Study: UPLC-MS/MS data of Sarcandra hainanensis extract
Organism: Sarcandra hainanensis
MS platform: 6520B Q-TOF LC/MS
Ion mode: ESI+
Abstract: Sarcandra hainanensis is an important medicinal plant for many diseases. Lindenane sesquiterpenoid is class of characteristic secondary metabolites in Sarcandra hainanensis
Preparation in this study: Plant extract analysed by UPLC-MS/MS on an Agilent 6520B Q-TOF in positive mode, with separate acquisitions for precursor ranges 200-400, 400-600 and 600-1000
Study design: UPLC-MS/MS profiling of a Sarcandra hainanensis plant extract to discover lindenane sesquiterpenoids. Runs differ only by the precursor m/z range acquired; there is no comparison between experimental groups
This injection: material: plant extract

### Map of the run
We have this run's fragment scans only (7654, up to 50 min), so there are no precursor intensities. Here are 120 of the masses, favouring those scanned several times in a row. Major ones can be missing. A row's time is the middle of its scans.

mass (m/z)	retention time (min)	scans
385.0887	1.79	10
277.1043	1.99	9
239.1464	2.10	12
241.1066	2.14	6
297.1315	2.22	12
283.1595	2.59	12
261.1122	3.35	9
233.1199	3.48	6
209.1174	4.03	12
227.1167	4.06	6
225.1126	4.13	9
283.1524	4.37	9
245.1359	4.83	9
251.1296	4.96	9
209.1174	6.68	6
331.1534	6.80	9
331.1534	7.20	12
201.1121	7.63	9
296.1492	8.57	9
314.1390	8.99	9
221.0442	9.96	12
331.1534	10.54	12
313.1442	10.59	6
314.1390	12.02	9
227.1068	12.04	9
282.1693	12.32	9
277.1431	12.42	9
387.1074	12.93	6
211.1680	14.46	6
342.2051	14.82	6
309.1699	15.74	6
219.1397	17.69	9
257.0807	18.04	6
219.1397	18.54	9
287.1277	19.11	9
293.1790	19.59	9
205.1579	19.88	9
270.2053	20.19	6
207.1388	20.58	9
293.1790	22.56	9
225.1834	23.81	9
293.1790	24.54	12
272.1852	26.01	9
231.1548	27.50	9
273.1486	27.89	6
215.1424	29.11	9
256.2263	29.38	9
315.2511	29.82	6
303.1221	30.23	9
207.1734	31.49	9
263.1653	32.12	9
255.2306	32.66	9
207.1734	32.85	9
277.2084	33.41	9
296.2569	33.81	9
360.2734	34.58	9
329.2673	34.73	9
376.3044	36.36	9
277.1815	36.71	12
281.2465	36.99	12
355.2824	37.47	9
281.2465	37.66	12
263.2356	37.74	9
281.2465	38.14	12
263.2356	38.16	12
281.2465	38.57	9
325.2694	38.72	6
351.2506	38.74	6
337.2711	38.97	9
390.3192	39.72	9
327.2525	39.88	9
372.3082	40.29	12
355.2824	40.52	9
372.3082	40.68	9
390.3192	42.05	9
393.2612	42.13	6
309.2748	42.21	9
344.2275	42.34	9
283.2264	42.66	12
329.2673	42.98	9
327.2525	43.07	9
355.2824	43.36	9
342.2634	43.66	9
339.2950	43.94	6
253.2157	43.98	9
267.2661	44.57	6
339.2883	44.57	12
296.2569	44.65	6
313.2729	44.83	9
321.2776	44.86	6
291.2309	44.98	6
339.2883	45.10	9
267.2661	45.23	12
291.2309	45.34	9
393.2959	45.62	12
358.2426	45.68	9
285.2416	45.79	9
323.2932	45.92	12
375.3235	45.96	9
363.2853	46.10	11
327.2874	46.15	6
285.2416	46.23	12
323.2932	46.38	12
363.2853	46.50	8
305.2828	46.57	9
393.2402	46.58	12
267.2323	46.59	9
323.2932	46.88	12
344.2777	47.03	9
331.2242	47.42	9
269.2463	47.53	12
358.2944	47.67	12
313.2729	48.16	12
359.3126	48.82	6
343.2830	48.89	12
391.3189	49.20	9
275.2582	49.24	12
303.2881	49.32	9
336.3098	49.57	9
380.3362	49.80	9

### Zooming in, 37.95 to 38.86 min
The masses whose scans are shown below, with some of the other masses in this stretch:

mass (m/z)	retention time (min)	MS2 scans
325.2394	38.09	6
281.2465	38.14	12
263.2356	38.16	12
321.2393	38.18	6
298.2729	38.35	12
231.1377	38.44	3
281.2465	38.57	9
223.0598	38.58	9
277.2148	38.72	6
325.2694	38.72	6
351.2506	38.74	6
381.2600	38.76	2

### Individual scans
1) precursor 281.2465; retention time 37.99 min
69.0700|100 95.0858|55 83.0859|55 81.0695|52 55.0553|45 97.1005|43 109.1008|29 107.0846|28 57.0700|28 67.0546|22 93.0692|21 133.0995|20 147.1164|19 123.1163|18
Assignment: The ion is C18H33O2+. Confidence 1.00.
Peaks:
- m/z 55.0553 C4H7+
- m/z 57.0700 C4H9+
- m/z 67.0546 C5H7+
- m/z 69.0700 C5H9+
- m/z 81.0695 C6H9+
- m/z 83.0859 C6H11+
- m/z 93.0692 C7H9+
- m/z 95.0858 C7H11+
- m/z 97.1005 C7H13+
- m/z 107.0846 C8H11+
- m/z 109.1008 C8H13+
- m/z 123.1163 C9H15+
- m/z 147.1164 C11H15+

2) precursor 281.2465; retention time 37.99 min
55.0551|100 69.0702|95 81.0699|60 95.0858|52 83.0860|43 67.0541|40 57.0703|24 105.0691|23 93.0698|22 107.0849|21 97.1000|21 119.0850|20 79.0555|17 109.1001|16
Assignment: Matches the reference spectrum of FA 18:2: C18H32O2, ion [M+H]+. The chain is known only by its carbons and double bonds.
Peaks:
- m/z 55.0551 C4H7+
- m/z 57.0703 C4H9+
- m/z 67.0541 C5H7+
- m/z 69.0702 C5H9+
- m/z 81.0699 C6H9+
- m/z 83.0860 C6H11+
- m/z 93.0698 C7H9+
- m/z 95.0858 C7H11+
- m/z 97.1000 C7H13+
- m/z 105.0691 C8H9+
- m/z 107.0849 C8H11+
- m/z 109.1001 C8H13+
- m/z 119.0850 C9H11+

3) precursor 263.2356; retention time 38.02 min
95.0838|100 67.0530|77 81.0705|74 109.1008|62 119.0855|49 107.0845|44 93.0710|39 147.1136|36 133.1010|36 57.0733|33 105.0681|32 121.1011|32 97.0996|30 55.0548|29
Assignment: Elutes with scan 2, and the two masses fit one molecule, C18H32O2, as [M+H]+ there and [M+H-H2O]+ here. That would make the ion C18H31O+.
Peaks:
- m/z 55.0548 C4H7+
- m/z 67.0530 C5H7+
- m/z 81.0705 C6H9+
- m/z 95.0838 C7H11+
- m/z 97.0996 C7H13+
- m/z 105.0681 C8H9+
- m/z 107.0845 C8H11+
- m/z 109.1008 C8H13+
- m/z 119.0855 C9H11+

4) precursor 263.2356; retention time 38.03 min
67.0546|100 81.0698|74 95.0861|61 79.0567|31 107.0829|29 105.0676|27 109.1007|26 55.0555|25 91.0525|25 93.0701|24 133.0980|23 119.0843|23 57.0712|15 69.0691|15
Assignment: Elutes with scan 2, and the two masses fit one molecule, C18H32O2, as [M+H]+ there and [M+H-H2O]+ here. So this ion is probably C18H31O+.
Peaks:
- m/z 55.0555 C4H7+
- m/z 67.0546 C5H7+
- m/z 69.0691 C5H9+
- m/z 81.0698 C6H9+
- m/z 91.0525 C7H7+
- m/z 93.0701 C7H9+
- m/z 95.0861 C7H11+
- m/z 109.1007 C8H13+
- m/z 119.0843 C9H11+

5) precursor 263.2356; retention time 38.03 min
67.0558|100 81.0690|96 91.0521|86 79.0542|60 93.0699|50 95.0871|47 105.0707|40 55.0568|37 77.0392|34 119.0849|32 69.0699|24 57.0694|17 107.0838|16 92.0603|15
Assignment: Comes out with scan 2, and the two masses fit one molecule, C18H32O2, as [M+H]+ there and [M+H-H2O]+ here. The ion is then C18H31O+.
Peaks:
- m/z 57.0694 C4H9+
- m/z 69.0699 C5H9+
- m/z 77.0392 C6H5+
- m/z 79.0542 C6H7+
- m/z 81.0690 C6H9+
- m/z 93.0699 C7H9+
- m/z 105.0707 C8H9+
- m/z 107.0838 C8H11+
- m/z 119.0849 C9H11+

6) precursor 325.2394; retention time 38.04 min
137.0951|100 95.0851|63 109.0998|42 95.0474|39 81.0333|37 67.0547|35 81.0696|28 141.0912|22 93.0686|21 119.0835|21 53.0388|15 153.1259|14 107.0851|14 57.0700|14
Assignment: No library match. No confident formula. Low-mass fragments fit 107.0851 C8H11+, 95.0851 C7H11+, 81.0696 C6H9+, 67.0547 C5H7+, 57.0700 C4H9+, 53.0388 C4H5+.

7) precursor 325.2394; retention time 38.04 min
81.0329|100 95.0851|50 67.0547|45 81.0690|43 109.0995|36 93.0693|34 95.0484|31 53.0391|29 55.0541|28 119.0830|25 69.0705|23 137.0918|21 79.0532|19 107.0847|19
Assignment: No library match. No confident formula. Low-mass fragments fit 95.0851 C7H11+, 69.0705 C5H9+, 67.0547 C5H7+, 55.0541 C4H7+, 53.0391 C4H5+.

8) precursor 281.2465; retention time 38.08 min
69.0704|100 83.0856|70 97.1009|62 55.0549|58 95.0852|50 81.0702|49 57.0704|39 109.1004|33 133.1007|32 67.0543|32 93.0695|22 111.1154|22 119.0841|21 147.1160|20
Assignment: The ion is C18H33O2+. Confidence 1.00. Class: Fatty Acyls.
Peaks:
- m/z 55.0549 C4H7+
- m/z 57.0704 C4H9+
- m/z 67.0543 C5H7+
- m/z 69.0704 C5H9+
- m/z 81.0702 C6H9+
- m/z 83.0856 C6H11+
- m/z 93.0695 C7H9+
- m/z 95.0852 C7H11+
- m/z 97.1009 C7H13+
- m/z 109.1004 C8H13+
- m/z 111.1154 C8H15+
- m/z 119.0841 C9H11+
- m/z 147.1160 C11H15+

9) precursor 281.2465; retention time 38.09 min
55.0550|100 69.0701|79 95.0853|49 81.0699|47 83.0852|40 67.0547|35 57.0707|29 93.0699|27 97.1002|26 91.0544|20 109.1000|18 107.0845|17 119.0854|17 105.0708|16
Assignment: C18H32O2, seen as [M+H]+: FA 18:2. Double-bond position and branching are not determined.
Peaks:
- m/z 55.0550 C4H7+
- m/z 57.0707 C4H9+
- m/z 67.0547 C5H7+
- m/z 69.0701 C5H9+
- m/z 81.0699 C6H9+
- m/z 83.0852 C6H11+
- m/z 91.0544 C7H7+
- m/z 93.0699 C7H9+
- m/z 95.0853 C7H11+
- m/z 97.1002 C7H13+
- m/z 105.0708 C8H9+
- m/z 107.0845 C8H11+
- m/z 109.1000 C8H13+
- m/z 119.0854 C9H11+

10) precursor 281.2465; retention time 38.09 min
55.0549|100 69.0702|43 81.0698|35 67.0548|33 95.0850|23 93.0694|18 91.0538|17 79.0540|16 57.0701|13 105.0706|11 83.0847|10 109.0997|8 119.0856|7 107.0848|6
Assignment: C18H32O2, [M+H]+: FA 18:2 or an isomer (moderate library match). Could also be Chaulmoogric Acid. Compound class: fatty acid.
Peaks:
- m/z 55.0549 C4H7+
- m/z 57.0701 C4H9+
- m/z 67.0548 C5H7+
- m/z 69.0702 C5H9+
- m/z 79.0540 C6H7+
- m/z 81.0698 C6H9+
- m/z 83.0847 C6H11+
- m/z 91.0538 C7H7+
- m/z 93.0694 C7H9+
- m/z 95.0850 C7H11+
- m/z 105.0706 C8H9+
- m/z 107.0848 C8H11+
- m/z 109.0997 C8H13+
- m/z 119.0856 C9H11+

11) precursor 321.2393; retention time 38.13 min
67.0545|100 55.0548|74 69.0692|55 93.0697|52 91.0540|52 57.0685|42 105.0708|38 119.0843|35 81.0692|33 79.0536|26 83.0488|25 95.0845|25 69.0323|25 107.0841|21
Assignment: C20H33O3+; most likely C20H32O3 as [M+H]+. No structure assigned. Confidence 0.82.
Peaks:
- m/z 55.0548 C4H7+
- m/z 57.0685 C4H9+
- m/z 67.0545 C5H7+
- m/z 69.0323 C4H5O+
- m/z 69.0692 C5H9+
- m/z 79.0536 C6H7+
- m/z 81.0692 C6H9+
- m/z 83.0488 C5H7O+
- m/z 91.0540 C7H7+
- m/z 93.0697 C7H9+
- m/z 95.0845 C7H11+
- m/z 105.0708 C8H9+
- m/z 107.0841 C8H11+
- m/z 119.0843 C9H11+

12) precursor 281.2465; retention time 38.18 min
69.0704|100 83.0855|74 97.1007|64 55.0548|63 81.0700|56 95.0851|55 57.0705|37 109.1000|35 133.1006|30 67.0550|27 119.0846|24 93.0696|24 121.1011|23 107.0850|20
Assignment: The ion is C18H33O2+. Confidence 1.00. Class: Fatty Acyls.
Peaks:
- m/z 55.0548 C4H7+
- m/z 57.0705 C4H9+
- m/z 67.0550 C5H7+
- m/z 69.0704 C5H9+
- m/z 81.0700 C6H9+
- m/z 83.0855 C6H11+
- m/z 93.0696 C7H9+
- m/z 95.0851 C7H11+
- m/z 97.1007 C7H13+
- m/z 107.0850 C8H11+
- m/z 109.1000 C8H13+
- m/z 119.0846 C9H11+

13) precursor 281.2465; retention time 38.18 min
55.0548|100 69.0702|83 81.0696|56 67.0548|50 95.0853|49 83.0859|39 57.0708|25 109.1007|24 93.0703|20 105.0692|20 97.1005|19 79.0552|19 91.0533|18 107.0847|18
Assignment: [M+H]+ of FA 18:2, C18H32O2; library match, given at the level the spectrum supports. Double-bond position and branching are not determined. Belongs to fatty acid.
Peaks:
- m/z 55.0548 C4H7+
- m/z 57.0708 C4H9+
- m/z 67.0548 C5H7+
- m/z 69.0702 C5H9+
- m/z 79.0552 C6H7+
- m/z 81.0696 C6H9+
- m/z 83.0859 C6H11+
- m/z 91.0533 C7H7+
- m/z 93.0703 C7H9+
- m/z 95.0853 C7H11+
- m/z 97.1005 C7H13+
- m/z 105.0692 C8H9+
- m/z 107.0847 C8H11+
- m/z 109.1007 C8H13+

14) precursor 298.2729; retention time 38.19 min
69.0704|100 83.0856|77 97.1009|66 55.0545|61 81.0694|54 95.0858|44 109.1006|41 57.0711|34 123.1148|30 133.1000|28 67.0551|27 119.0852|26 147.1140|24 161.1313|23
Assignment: The ion is C18H36NO2+. Confidence 1.00.
Peaks:
- m/z 55.0545 C4H7+
- m/z 57.0711 C4H9+
- m/z 67.0551 C5H7+
- m/z 69.0704 C5H9+
- m/z 81.0694 C6H9+
- m/z 83.0856 C6H11+
- m/z 95.0858 C7H11+
- m/z 97.1009 C7H13+
- m/z 109.1006 C8H13+
- m/z 119.0852 C9H11+
- m/z 123.1148 C9H15+
- m/z 161.1313 C12H17+

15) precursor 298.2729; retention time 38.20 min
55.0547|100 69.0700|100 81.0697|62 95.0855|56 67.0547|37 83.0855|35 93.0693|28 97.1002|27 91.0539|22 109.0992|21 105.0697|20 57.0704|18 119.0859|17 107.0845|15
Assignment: The ion is C18H36NO2+. Confidence 1.00.
Peaks:
- m/z 55.0547 C4H7+
- m/z 57.0704 C4H9+
- m/z 67.0547 C5H7+
- m/z 69.0700 C5H9+
- m/z 81.0697 C6H9+
- m/z 83.0855 C6H11+
- m/z 91.0539 C7H7+
- m/z 93.0693 C7H9+
- m/z 95.0855 C7H11+
- m/z 97.1002 C7H13+
- m/z 105.0697 C8H9+
- m/z 107.0845 C8H11+
- m/z 109.0992 C8H13+
- m/z 119.0859 C9H11+

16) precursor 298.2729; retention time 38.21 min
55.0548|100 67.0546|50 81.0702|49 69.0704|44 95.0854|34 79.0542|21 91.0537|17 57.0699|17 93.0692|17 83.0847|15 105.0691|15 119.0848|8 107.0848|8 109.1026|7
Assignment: The ion is C18H36NO2+. Confidence 1.00.
Peaks:
- m/z 55.0548 C4H7+
- m/z 57.0699 C4H9+
- m/z 67.0546 C5H7+
- m/z 69.0704 C5H9+
- m/z 79.0542 C6H7+
- m/z 81.0702 C6H9+
- m/z 83.0847 C6H11+
- m/z 91.0537 C7H7+
- m/z 93.0692 C7H9+
- m/z 95.0854 C7H11+
- m/z 105.0691 C8H9+
- m/z 107.0848 C8H11+
- m/z 119.0848 C9H11+

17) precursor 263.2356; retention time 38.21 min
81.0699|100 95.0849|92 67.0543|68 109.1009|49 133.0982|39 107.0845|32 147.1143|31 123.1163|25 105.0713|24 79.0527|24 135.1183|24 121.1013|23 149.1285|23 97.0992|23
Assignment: This mass peaks at the same time as that of scan 2, and together they fit one molecule, C18H32O2, as [M+H]+ there and [M+H-H2O]+ here. So this ion is probably C18H31O+.
Peaks:
- m/z 67.0543 C5H7+
- m/z 79.0527 C6H7+
- m/z 81.0699 C6H9+
- m/z 95.0849 C7H11+
- m/z 97.0992 C7H13+
- m/z 107.0845 C8H11+
- m/z 109.1009 C8H13+
- m/z 123.1163 C9H15+

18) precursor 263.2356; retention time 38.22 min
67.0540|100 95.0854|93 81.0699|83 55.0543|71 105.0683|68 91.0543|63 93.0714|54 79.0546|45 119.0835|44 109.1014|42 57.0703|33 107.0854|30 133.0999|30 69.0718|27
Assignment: This mass peaks at the same time as that of scan 2, and together they fit one molecule, C18H32O2, as [M+H]+ there and [M+H-H2O]+ here. That would make the ion C18H31O+.
Chance of each structure for C18H30O [M+H]+:
- CC(=O)C1CC23CC(C1(C)C)C(C)(C)C2CCC3C, p=0.09
- CC(C)CC=CC(C)C1CCC2C(=O)CCCC21C, p=0.07
- C=C(C)CC1CCC2C(C1=O)C(C)(C)C(C)C2(C)C, p=0.04
- none of these, p=0.80
Peaks:
- m/z 55.0543 C4H7+
- m/z 57.0703 C4H9+
- m/z 67.0540 C5H7+
- m/z 79.0546 C6H7+
- m/z 81.0699 C6H9+
- m/z 91.0543 C7H7+
- m/z 95.0854 C7H11+
- m/z 105.0683 C8H9+
- m/z 107.0854 C8H11+
- m/z 109.1014 C8H13+
- m/z 119.0835 C9H11+

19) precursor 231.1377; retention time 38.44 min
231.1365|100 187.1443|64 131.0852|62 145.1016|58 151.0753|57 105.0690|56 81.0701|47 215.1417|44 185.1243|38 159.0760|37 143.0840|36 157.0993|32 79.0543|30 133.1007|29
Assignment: The ion is C15H19O2+.

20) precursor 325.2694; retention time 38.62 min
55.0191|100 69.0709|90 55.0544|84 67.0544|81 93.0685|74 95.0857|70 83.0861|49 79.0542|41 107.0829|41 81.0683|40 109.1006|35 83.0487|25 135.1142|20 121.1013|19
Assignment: A weak lead: MG 17:1, C20H38O4, [M+H-H2O]+. Confidence 0.71.
Peaks:
- m/z 55.0191 C3H3O+
- m/z 55.0544 C4H7+
- m/z 67.0544 C5H7+
- m/z 69.0709 C5H9+
- m/z 79.0542 C6H7+
- m/z 81.0683 C6H9+
- m/z 83.0487 C5H7O+
- m/z 83.0861 C6H11+
- m/z 93.0685 C7H9+
- m/z 95.0857 C7H11+
- m/z 109.1006 C8H13+

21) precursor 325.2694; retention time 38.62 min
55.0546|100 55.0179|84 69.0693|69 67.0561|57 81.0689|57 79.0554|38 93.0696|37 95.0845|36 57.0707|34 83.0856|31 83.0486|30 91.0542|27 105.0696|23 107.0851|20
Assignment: A weak lead: MG 17:1, C20H38O4, [M+H-H2O]+. Confidence 0.71.
Peaks:
- m/z 55.0179 C3H3O+
- m/z 55.0546 C4H7+
- m/z 57.0707 C4H9+
- m/z 69.0693 C5H9+
- m/z 79.0554 C6H7+
- m/z 81.0689 C6H9+
- m/z 83.0486 C5H7O+
- m/z 83.0856 C6H11+
- m/z 91.0542 C7H7+
- m/z 93.0696 C7H9+
- m/z 95.0845 C7H11+
- m/z 105.0696 C8H9+
- m/z 107.0851 C8H11+

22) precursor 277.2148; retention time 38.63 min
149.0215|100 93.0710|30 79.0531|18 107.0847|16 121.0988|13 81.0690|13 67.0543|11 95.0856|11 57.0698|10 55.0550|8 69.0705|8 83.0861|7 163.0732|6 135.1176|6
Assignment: The ion is C18H29O2+. Some main peaks are unassigned, so the spectrum may be mixed.

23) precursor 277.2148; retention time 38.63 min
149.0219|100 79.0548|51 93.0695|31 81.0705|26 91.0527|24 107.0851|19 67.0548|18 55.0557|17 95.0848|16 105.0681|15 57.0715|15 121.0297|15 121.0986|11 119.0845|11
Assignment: The ion is C18H29O2+. Confidence 0.98.
Peaks:
- m/z 67.0548 C5H7+
- m/z 79.0548 C6H7+
- m/z 81.0705 C6H9+
- m/z 91.0527 C7H7+
- m/z 93.0695 C7H9+
- m/z 95.0848 C7H11+
- m/z 105.0681 C8H9+
- m/z 107.0851 C8H11+
- m/z 119.0845 C9H11+

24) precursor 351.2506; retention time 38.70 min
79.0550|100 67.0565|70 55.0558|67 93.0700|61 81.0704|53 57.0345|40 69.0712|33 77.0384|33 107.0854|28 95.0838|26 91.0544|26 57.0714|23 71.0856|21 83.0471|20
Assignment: C21H35O4+; most likely C21H34O4 as [M+H]+. No structure assigned. Confidence 0.79. Class: Fatty Acyls.
Peaks:
- m/z 57.0345 C3H5O+
- m/z 71.0856 C5H11+
- m/z 77.0384 C6H5+
- m/z 79.0550 C6H7+
- m/z 81.0704 C6H9+
- m/z 91.0544 C7H7+
- m/z 93.0700 C7H9+
- m/z 95.0838 C7H11+
- m/z 107.0854 C8H11+

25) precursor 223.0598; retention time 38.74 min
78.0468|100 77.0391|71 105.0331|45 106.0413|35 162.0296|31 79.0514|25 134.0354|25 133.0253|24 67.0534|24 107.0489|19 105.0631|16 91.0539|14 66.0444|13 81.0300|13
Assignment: Likely Isofraxidin, COc1cc2ccc(=O)oc2c(OC)c1O or a close isomer (C11H10O5, [M+H]+). Confidence 0.81.
Chance of each structure for C11H10O5 [M+H]+:
- Isofraxidin, COc1cc2ccc(=O)oc2c(OC)c1O, p=0.08
- Fraxidin, COc1cc2ccc(=O)oc2c(O)c1OC, p=0.08
- none of these, p=0.84
Peaks:
- m/z 67.0534 C5H7+
- m/z 77.0391 C6H5+
- m/z 91.0539 C7H7+
- m/z 105.0331 C7H5O+
- m/z 107.0489 C7H7O+

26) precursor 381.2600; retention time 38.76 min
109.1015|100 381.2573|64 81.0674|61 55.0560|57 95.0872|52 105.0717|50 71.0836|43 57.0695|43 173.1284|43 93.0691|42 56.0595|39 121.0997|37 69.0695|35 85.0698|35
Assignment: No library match. No confident formula. Low-mass fragments fit 109.1015 C8H13+, 69.0695 C5H9+, 57.0695 C4H9+.

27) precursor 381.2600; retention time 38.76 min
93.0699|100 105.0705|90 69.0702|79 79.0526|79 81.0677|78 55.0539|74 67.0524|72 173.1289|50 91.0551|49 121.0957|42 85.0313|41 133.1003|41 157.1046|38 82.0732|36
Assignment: Ion formula probably C22H37O5+. Some main peaks are unassigned, so the spectrum may be mixed.

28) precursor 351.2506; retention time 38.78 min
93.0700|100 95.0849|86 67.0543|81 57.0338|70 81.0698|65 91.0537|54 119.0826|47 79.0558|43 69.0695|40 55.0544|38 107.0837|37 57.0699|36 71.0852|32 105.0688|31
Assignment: A weak lead: MG 18:3;O, C21H36O5, [M+H-H2O]+. Confidence 0.61.
Peaks:
- m/z 55.0544 C4H7+
- m/z 57.0338 C3H5O+
- m/z 57.0699 C4H9+
- m/z 67.0543 C5H7+
- m/z 69.0695 C5H9+
- m/z 71.0852 C5H11+
- m/z 81.0698 C6H9+
- m/z 91.0537 C7H7+
- m/z 93.0700 C7H9+
- m/z 95.0849 C7H11+
- m/z 105.0688 C8H9+
- m/z 107.0837 C8H11+

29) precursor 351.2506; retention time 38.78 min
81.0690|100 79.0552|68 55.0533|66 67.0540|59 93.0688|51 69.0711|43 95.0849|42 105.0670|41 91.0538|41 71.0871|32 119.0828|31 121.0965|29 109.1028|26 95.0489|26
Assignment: C21H35O4+; most likely C21H34O4 as [M+H]+. No structure assigned. Confidence 0.79.
Peaks:
- m/z 55.0533 C4H7+
- m/z 67.0540 C5H7+
- m/z 69.0711 C5H9+
- m/z 79.0552 C6H7+
- m/z 81.0690 C6H9+
- m/z 91.0538 C7H7+
- m/z 93.0688 C7H9+
- m/z 95.0489 C6H7O+
- m/z 95.0849 C7H11+

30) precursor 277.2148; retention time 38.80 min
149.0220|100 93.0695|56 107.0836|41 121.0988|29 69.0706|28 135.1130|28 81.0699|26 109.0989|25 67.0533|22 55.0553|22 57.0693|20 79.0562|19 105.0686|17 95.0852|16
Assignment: The ion is C18H29O2+. Confidence 1.00.
Peaks:
- m/z 55.0553 C4H7+
- m/z 57.0693 C4H9+
- m/z 67.0533 C5H7+
- m/z 69.0706 C5H9+
- m/z 81.0699 C6H9+
- m/z 93.0695 C7H9+
- m/z 95.0852 C7H11+
- m/z 105.0686 C8H9+
- m/z 107.0836 C8H11+

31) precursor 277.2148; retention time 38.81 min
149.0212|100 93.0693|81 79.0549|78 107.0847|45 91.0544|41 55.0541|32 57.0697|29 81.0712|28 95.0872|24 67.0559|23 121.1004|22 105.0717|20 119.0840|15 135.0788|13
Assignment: The ion is C18H29O2+. Confidence 1.00.
Peaks:
- m/z 55.0541 C4H7+
- m/z 57.0697 C4H9+
- m/z 79.0549 C6H7+
- m/z 91.0544 C7H7+
- m/z 93.0693 C7H9+
- m/z 107.0847 C8H11+
- m/z 119.0840 C9H11+
- m/z 135.0788 C9H11O+

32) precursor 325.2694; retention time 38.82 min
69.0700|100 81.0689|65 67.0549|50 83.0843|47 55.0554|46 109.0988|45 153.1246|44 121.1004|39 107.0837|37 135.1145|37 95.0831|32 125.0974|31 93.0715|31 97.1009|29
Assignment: Ion formula probably C20H37O3+. Confidence 0.80.
Peaks:
- m/z 55.0554 C4H7+
- m/z 67.0549 C5H7+
- m/z 69.0700 C5H9+
- m/z 81.0689 C6H9+
- m/z 83.0843 C6H11+
- m/z 97.1009 C7H13+
- m/z 107.0837 C8H11+

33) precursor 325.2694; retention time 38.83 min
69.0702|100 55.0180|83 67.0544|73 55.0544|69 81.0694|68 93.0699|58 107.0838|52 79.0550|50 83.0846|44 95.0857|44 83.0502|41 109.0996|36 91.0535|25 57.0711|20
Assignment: A weak lead: MG 17:1, C20H38O4, [M+H-H2O]+. Confidence 0.71.
Peaks:
- m/z 55.0180 C3H3O+
- m/z 55.0544 C4H7+
- m/z 57.0711 C4H9+
- m/z 67.0544 C5H7+
- m/z 69.0702 C5H9+
- m/z 79.0550 C6H7+
- m/z 81.0694 C6H9+
- m/z 83.0502 C5H7O+
- m/z 83.0846 C6H11+
- m/z 91.0535 C7H7+
- m/z 93.0699 C7H9+
- m/z 95.0857 C7H11+
- m/z 107.0838 C8H11+
- m/z 109.0996 C8H13+

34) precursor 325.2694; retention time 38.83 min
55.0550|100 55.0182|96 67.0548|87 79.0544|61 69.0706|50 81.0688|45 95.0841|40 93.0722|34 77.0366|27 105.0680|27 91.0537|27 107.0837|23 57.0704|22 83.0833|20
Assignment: A weak lead: MG 17:1, C20H38O4, [M+H-H2O]+. A better scan would help confirm this. Confidence 0.70.
Peaks:
- m/z 55.0182 C3H3O+
- m/z 55.0550 C4H7+
- m/z 57.0704 C4H9+
- m/z 67.0548 C5H7+
- m/z 69.0706 C5H9+
- m/z 79.0544 C6H7+
- m/z 81.0688 C6H9+
- m/z 91.0537 C7H7+
- m/z 95.0841 C7H11+
- m/z 105.0680 C8H9+
- m/z 107.0837 C8H11+

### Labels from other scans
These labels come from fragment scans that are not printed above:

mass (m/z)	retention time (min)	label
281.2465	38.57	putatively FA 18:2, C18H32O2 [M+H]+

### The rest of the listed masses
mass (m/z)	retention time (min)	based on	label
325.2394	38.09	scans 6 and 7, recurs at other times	unassigned (perhaps background, or a peak's tail)
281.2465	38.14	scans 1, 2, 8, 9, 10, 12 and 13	putatively FA 18:2, C18H32O2 [M+H]+
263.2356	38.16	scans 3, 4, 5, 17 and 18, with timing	probably [M+H-H2O]+ of the molecule that gives 281.2465 (putatively FA 18:2)
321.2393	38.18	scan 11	probably C20H32O3 [M+H]+
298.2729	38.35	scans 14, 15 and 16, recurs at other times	C18H36NO2+ (perhaps background, or a peak's tail)
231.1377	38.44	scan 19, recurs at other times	probably C15H19O2+ (perhaps background, or a peak's tail)
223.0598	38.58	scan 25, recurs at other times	likely Isofraxidin or an isomer, C11H10O5 [M+H]+ (perhaps background, or a peak's tail)
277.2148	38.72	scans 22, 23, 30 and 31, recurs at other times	probably C18H29O2+ (the spectrum may be mixed) (perhaps background, or a peak's tail)
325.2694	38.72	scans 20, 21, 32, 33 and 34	tentatively MG 17:1, C20H38O4 [M+H-H2O]+
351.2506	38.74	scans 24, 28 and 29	tentatively MG 18:3;O, C21H36O5 [M+H-H2O]+
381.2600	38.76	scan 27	tentatively C22H37O5+ (the spectrum may be mixed)

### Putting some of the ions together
- At 38.14 min, 2 masses probably come from one molecule, putatively FA 18:2 (C18H32O2): 281.2465 [M+H]+ and 263.2356 [M+H-H2O]+.